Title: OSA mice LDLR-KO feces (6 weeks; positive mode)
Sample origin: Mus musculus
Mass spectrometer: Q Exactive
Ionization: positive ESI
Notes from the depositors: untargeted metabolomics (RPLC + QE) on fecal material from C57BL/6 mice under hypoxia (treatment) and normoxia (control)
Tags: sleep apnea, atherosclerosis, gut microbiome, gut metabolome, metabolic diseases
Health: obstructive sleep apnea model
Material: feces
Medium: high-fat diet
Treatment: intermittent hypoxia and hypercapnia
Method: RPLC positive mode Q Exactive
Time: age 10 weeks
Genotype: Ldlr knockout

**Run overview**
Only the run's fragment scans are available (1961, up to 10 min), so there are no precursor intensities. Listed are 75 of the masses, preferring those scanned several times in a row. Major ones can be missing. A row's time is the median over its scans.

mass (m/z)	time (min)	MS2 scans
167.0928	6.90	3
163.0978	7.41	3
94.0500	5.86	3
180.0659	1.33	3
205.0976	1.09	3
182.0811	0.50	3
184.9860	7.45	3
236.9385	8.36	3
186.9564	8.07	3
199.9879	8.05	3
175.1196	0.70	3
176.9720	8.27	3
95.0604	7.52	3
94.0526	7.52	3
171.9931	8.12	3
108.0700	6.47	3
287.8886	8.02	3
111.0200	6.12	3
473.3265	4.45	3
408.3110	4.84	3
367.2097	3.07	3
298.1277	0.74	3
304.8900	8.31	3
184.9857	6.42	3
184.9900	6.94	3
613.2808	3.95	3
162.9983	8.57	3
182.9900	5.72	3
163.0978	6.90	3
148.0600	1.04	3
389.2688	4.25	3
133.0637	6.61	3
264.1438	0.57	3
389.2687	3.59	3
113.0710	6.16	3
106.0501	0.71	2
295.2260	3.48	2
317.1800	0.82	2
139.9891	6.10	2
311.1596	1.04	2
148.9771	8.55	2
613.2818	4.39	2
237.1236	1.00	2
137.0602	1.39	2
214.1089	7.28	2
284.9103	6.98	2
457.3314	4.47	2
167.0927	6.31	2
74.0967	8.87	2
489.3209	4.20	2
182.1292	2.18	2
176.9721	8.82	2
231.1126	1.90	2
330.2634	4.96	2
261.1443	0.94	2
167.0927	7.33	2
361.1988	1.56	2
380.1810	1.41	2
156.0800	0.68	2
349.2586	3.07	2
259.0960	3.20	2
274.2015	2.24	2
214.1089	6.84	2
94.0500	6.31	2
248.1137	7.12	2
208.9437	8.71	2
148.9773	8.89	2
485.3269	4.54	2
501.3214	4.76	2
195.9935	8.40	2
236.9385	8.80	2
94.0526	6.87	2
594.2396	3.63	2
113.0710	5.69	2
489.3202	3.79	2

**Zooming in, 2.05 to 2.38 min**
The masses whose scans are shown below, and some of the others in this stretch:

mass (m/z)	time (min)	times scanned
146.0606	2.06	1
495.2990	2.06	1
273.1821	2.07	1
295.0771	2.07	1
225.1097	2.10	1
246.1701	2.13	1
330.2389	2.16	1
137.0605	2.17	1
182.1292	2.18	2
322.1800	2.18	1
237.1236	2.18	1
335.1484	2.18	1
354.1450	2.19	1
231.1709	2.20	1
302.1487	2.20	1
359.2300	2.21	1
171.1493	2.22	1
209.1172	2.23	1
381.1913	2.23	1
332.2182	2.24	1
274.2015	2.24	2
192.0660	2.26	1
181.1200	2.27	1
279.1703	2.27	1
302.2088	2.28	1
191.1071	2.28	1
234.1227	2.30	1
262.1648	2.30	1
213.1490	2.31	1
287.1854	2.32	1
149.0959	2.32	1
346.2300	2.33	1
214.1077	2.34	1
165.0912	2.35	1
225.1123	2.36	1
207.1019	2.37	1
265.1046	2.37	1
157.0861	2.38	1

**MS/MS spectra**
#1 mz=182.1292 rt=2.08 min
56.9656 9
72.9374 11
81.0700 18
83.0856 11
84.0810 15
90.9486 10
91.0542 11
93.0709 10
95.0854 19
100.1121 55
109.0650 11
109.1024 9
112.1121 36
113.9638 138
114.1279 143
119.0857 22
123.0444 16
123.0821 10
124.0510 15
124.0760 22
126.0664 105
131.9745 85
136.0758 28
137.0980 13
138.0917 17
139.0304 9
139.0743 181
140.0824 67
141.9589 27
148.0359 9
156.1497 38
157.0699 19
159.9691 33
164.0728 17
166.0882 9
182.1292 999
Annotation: Precursor loses C3H6 to 140.0824, C4H8 to 126.0664. Best ion formula, uncertain: C9H16N3O+. This scan alone may not settle the call. Estimated probability 0.77.

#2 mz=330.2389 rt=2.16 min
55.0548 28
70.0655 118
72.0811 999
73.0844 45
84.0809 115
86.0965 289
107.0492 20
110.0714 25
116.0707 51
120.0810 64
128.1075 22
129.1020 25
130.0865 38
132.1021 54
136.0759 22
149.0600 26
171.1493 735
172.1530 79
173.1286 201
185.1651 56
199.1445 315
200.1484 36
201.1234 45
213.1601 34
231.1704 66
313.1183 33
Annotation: Peaks explained: 199.1445 C10H19N2O2+, 171.1493 C9H19N2O+, 72.0811 C4H10N+. Likely formula C16H31N3O4 ([M+H]+, ion C16H32N3O4+). Estimated probability 0.95.
Chance of each structure for C16H31N3O4 [M+H]+:
Val-Val-Leu, CC(C)CC(NC(=O)C(NC(=O)C(N)C(C)C)C(C)C)C(=O)O 0.29
Val-Val-Ile, CCC(C)C(NC(=O)C(NC(=O)C(N)C(C)C)C(C)C)C(=O)O 0.18
something else 0.53

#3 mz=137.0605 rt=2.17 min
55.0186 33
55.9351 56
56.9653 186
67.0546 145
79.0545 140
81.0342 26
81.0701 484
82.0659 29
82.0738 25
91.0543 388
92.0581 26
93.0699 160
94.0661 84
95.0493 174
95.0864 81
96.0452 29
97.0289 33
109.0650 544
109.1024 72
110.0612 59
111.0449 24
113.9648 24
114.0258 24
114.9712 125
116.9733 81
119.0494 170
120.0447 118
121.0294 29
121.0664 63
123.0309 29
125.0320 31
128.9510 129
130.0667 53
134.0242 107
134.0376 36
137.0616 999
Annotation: Precursor loses H2O to 119.0494, CO to 109.0650, C2H2O to 95.0493, CH2O2 to 91.0543. Small ions: 93.0699 C7H9+, 91.0543 C7H7+, 81.0701 C6H9+, 79.0545 C6H7+, 67.0546 C5H7+. Tentative formulas, best first: C8H9O2+ 0.83. Top candidate: [M+H]+ of C8H8O2. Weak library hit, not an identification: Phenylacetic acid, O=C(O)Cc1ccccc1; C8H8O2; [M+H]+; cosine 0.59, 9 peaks.

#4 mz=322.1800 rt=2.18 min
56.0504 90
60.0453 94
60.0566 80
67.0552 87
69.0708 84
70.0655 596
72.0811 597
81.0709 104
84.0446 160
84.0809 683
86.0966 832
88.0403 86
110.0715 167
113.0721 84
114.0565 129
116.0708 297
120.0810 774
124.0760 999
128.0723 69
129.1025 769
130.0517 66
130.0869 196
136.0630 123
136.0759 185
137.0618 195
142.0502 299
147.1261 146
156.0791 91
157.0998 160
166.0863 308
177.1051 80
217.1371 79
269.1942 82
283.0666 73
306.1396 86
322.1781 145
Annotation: Small ions: 120.0810 C8H10N+, 86.0966 C5H12N+, 84.0809 C5H10N+, 72.0811 C4H10N+, 70.0655 C4H8N+. Tentative formulas, best first: C21H24NO2+ 0.68; C13H28N3O4S+ 0.12. Top candidate: [M+H]+ of C21H23NO2. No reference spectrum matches.

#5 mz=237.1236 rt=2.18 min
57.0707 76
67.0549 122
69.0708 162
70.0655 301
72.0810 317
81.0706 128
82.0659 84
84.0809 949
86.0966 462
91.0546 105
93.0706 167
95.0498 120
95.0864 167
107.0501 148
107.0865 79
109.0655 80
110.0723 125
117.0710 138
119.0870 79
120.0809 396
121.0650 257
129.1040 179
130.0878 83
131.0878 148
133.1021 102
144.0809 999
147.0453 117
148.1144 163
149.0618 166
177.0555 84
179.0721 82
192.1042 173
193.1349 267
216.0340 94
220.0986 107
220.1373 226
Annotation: Precursor loses NH3 to 220.0986, CO2 to 193.1349. Best ion formula, uncertain: C12H17N2O3+. Estimated probability 0.84.
Chance of each structure for C12H16N2O3 [M+H]+:
Hexobarbital, CN1C(=O)NC(=O)C(C)(C2=CCCCC2)C1=O 0.25
Cyclobarbital, CCC1(C2=CCCCC2)C(=O)NC(=O)NC1=O 0.08
something else 0.67

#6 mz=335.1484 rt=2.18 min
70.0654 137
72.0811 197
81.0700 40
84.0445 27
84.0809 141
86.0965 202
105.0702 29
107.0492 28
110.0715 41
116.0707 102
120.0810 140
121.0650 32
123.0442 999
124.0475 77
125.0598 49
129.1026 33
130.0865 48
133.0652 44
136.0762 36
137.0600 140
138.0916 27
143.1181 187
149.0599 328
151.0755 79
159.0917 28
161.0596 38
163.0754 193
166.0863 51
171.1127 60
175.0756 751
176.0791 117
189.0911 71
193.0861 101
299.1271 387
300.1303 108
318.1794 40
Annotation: Precursor loses 2 H2O to 299.1271. Small ions: 120.0810 C8H10N+, 86.0965 C5H12N+, 84.0809 C5H10N+, 72.0811 C4H10N+, 70.0654 C4H8N+. Formula: undetermined. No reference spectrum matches.

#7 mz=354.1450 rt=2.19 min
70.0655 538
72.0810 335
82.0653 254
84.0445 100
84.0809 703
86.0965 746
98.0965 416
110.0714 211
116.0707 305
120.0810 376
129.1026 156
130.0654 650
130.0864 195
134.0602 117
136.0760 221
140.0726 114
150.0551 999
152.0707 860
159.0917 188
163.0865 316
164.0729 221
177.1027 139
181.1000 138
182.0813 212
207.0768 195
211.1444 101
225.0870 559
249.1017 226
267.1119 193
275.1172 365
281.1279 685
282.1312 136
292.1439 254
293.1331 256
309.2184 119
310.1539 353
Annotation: Precursor loses CO2 to 310.1539. [M+H]+ of C19H19N3O4; best candidate, uncertain: Cc1ncc(CO)c(C2NC(C(=O)O)Cc3c2[nH]c2ccccc32)c1O. Estimated probability 0.52.
Chance of each structure for C19H19N3O4 [M+H]+:
Cc1ncc(CO)c(C2NC(C(=O)O)Cc3c2[nH]c2ccccc32)c1O 0.52
something else 0.48

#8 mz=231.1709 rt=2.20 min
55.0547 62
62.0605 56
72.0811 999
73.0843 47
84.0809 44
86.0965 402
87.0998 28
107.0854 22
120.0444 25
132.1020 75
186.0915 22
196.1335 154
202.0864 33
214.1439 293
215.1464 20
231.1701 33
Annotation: Precursor loses NH3 to 214.1439, H2O + NH3 to 196.1335. Likely formula C11H22N2O3 ([M+H]+, ion C11H23N2O3+). Estimated probability 0.99. Likely class: Carboxylic acids and derivatives.
Chance of each structure for C11H22N2O3 [M+H]+:
Valylleucine, CC(C)CC(NC(=O)C(N)C(C)C)C(=O)O 0.17
ValylIsoleucine, CCC(C)C(NC(=O)C(N)C(C)C)C(=O)O 0.11
something else 0.72

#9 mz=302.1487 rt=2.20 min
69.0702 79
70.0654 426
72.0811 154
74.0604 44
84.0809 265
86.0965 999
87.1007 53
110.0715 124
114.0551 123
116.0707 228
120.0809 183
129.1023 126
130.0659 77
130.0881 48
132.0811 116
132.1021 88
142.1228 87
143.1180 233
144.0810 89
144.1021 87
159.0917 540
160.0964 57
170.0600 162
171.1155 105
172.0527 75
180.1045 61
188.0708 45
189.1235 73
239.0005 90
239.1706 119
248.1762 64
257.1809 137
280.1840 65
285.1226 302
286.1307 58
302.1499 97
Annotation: Precursor loses NH3 to 285.1226. Assigned ions: 285.1226 C16H17N2O3+, 159.0917 C10H11N2+, 86.0965 C5H12N+, 70.0654 C4H8N+. Likely trp-pro, NC(Cc1c[nH]c2ccccc12)C(=O)N1CCCC1C(=O)O or a close isomer (C16H19N3O3, [M+H]+). Estimated probability 0.76.

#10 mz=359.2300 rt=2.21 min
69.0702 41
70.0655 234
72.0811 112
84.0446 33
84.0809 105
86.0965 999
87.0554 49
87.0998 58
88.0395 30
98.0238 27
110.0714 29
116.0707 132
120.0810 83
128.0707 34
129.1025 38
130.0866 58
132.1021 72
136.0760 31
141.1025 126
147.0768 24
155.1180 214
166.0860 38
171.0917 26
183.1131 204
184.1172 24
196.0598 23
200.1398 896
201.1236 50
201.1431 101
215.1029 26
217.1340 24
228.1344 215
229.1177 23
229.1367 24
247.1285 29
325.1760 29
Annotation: Tentatively Asn-Leu-Ile, CCC(C)C(NC(=O)C(CC(C)C)NC(=O)C(N)CC(N)=O)C(=O)O or a related isomer (C16H30N4O5, [M+H]+). Estimated probability 0.52.

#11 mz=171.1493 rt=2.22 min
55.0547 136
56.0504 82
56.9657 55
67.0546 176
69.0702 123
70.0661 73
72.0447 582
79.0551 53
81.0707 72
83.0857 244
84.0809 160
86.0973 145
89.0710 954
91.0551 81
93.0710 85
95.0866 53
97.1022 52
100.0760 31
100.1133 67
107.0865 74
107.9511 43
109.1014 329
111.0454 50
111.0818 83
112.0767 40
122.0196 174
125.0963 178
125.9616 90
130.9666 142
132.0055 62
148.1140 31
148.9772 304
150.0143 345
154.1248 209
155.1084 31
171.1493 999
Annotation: [M+H]+ of C9H18N2O; best candidate, uncertain: 3-Cyclohexyl-1,1-dimethylurea, CN(C)C(=O)NC1CCCCC1. Estimated probability 0.59.
Chance of each structure for C9H18N2O [M+H]+:
3-Cyclohexyl-1,1-dimethylurea, CN(C)C(=O)NC1CCCCC1 0.59
something else 0.41

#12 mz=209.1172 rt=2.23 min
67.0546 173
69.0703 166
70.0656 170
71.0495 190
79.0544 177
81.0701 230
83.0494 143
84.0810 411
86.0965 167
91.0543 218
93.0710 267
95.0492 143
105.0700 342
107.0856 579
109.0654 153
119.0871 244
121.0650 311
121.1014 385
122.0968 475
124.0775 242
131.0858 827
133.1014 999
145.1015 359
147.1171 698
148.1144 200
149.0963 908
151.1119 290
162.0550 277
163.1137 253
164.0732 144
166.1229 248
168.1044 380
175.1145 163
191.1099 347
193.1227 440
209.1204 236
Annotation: Precursor loses C2H4O2 to 149.0963, CH2O2 + H2O to 145.1015. Small ions: 147.1171 C11H15+, 133.1014 C10H13+, 131.0858 C10H11+, 107.0856 C8H11+, 84.0810 C5H10N+. Formula: undetermined. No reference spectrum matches.

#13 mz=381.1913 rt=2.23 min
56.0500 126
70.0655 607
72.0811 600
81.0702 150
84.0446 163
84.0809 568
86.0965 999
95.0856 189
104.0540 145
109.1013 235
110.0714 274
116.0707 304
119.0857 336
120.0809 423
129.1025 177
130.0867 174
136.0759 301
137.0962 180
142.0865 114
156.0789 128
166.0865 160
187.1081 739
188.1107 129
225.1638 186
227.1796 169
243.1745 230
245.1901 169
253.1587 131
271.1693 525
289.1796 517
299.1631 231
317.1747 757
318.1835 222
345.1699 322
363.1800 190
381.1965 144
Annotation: Precursor loses H2O to 363.1800, 2 H2O to 345.1699, CH2O2 + H2O to 317.1747. Small ions: 120.0809 C8H10N+, 86.0965 C5H12N+, 84.0809 C5H10N+, 72.0811 C4H10N+, 70.0655 C4H8N+. Tentative formulas, best first: C21H25N4O3+ 0.51. Top candidate: [M+H]+ of C21H24N4O3. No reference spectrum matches.

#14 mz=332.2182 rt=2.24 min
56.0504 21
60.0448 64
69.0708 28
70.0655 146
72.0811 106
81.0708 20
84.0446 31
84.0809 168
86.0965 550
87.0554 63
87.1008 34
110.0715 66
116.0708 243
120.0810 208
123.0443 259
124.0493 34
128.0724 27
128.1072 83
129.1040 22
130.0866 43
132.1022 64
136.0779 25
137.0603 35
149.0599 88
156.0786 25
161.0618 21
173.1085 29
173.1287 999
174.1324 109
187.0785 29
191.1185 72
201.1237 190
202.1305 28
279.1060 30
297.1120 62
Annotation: Tentatively Ser-Ile-Leu, CCC(C)C(NC(=O)C(N)CO)C(=O)NC(CC(C)C)C(=O)O or a related isomer (C15H29N3O5, [M+H]+). This scan alone may not settle the call. Estimated probability 0.51.

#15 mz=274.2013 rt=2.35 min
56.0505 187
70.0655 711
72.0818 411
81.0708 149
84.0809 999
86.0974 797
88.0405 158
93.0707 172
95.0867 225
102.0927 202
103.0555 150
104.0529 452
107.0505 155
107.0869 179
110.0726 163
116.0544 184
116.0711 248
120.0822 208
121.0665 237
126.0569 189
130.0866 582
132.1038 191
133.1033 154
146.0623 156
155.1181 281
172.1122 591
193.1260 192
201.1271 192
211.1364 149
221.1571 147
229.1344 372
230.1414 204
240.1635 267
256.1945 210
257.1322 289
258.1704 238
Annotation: Best ion formula, uncertain: C14H28NO4+. Estimated probability 0.82.

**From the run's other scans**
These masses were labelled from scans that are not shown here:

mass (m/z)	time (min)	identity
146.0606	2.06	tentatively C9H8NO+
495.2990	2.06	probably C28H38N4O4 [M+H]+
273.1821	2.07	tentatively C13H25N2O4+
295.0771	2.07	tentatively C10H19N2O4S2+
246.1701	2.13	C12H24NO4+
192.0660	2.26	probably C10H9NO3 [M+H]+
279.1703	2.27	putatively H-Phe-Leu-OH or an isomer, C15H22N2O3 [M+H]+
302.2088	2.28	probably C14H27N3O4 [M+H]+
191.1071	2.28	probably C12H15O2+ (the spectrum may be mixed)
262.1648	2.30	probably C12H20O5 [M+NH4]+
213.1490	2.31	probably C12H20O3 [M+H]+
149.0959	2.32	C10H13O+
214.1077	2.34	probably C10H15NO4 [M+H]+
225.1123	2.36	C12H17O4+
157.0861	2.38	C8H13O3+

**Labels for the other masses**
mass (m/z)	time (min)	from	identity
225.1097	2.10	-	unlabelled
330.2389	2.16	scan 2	probably C16H31N3O4 [M+H]+
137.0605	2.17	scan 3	unlabelled
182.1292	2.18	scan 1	tentatively C9H16N3O+
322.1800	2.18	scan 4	unlabelled
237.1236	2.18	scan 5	tentatively C12H17N2O3+
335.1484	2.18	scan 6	unlabelled
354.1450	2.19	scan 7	tentatively Cc1ncc(CO)c(C2NC(C(=O)O)Cc3c2[nH]c2ccccc32)c1O, C19H19N3O4 [M+H]+
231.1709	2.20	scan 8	probably C11H22N2O3 [M+H]+
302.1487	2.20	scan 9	likely trp-pro or an isomer, C16H19N3O3 [M+H]+
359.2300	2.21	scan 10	tentatively Asn-Leu-Ile or an isomer, C16H30N4O5 [M+H]+
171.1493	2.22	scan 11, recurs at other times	tentatively 3-Cyclohexyl-1,1-dimethylurea, C9H18N2O [M+H]+ (perhaps background, or a peak's tail)
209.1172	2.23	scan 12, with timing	probably [M+H-2H2O]+ of the molecule that gives 262.1648 (C12H20O5)
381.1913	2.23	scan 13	unlabelled
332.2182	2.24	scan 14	tentatively Ser-Ile-Leu or an isomer, C15H29N3O5 [M+H]+
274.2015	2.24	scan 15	tentatively C14H28NO4+
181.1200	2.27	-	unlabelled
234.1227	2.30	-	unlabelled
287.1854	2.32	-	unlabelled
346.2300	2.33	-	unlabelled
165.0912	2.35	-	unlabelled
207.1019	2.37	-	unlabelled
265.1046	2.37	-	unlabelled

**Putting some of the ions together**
- At 2.30 min, 2 masses probably come from one molecule, C12H20O5: 262.1648 [M+NH4]+ and 209.1172 [M+H-2H2O]+.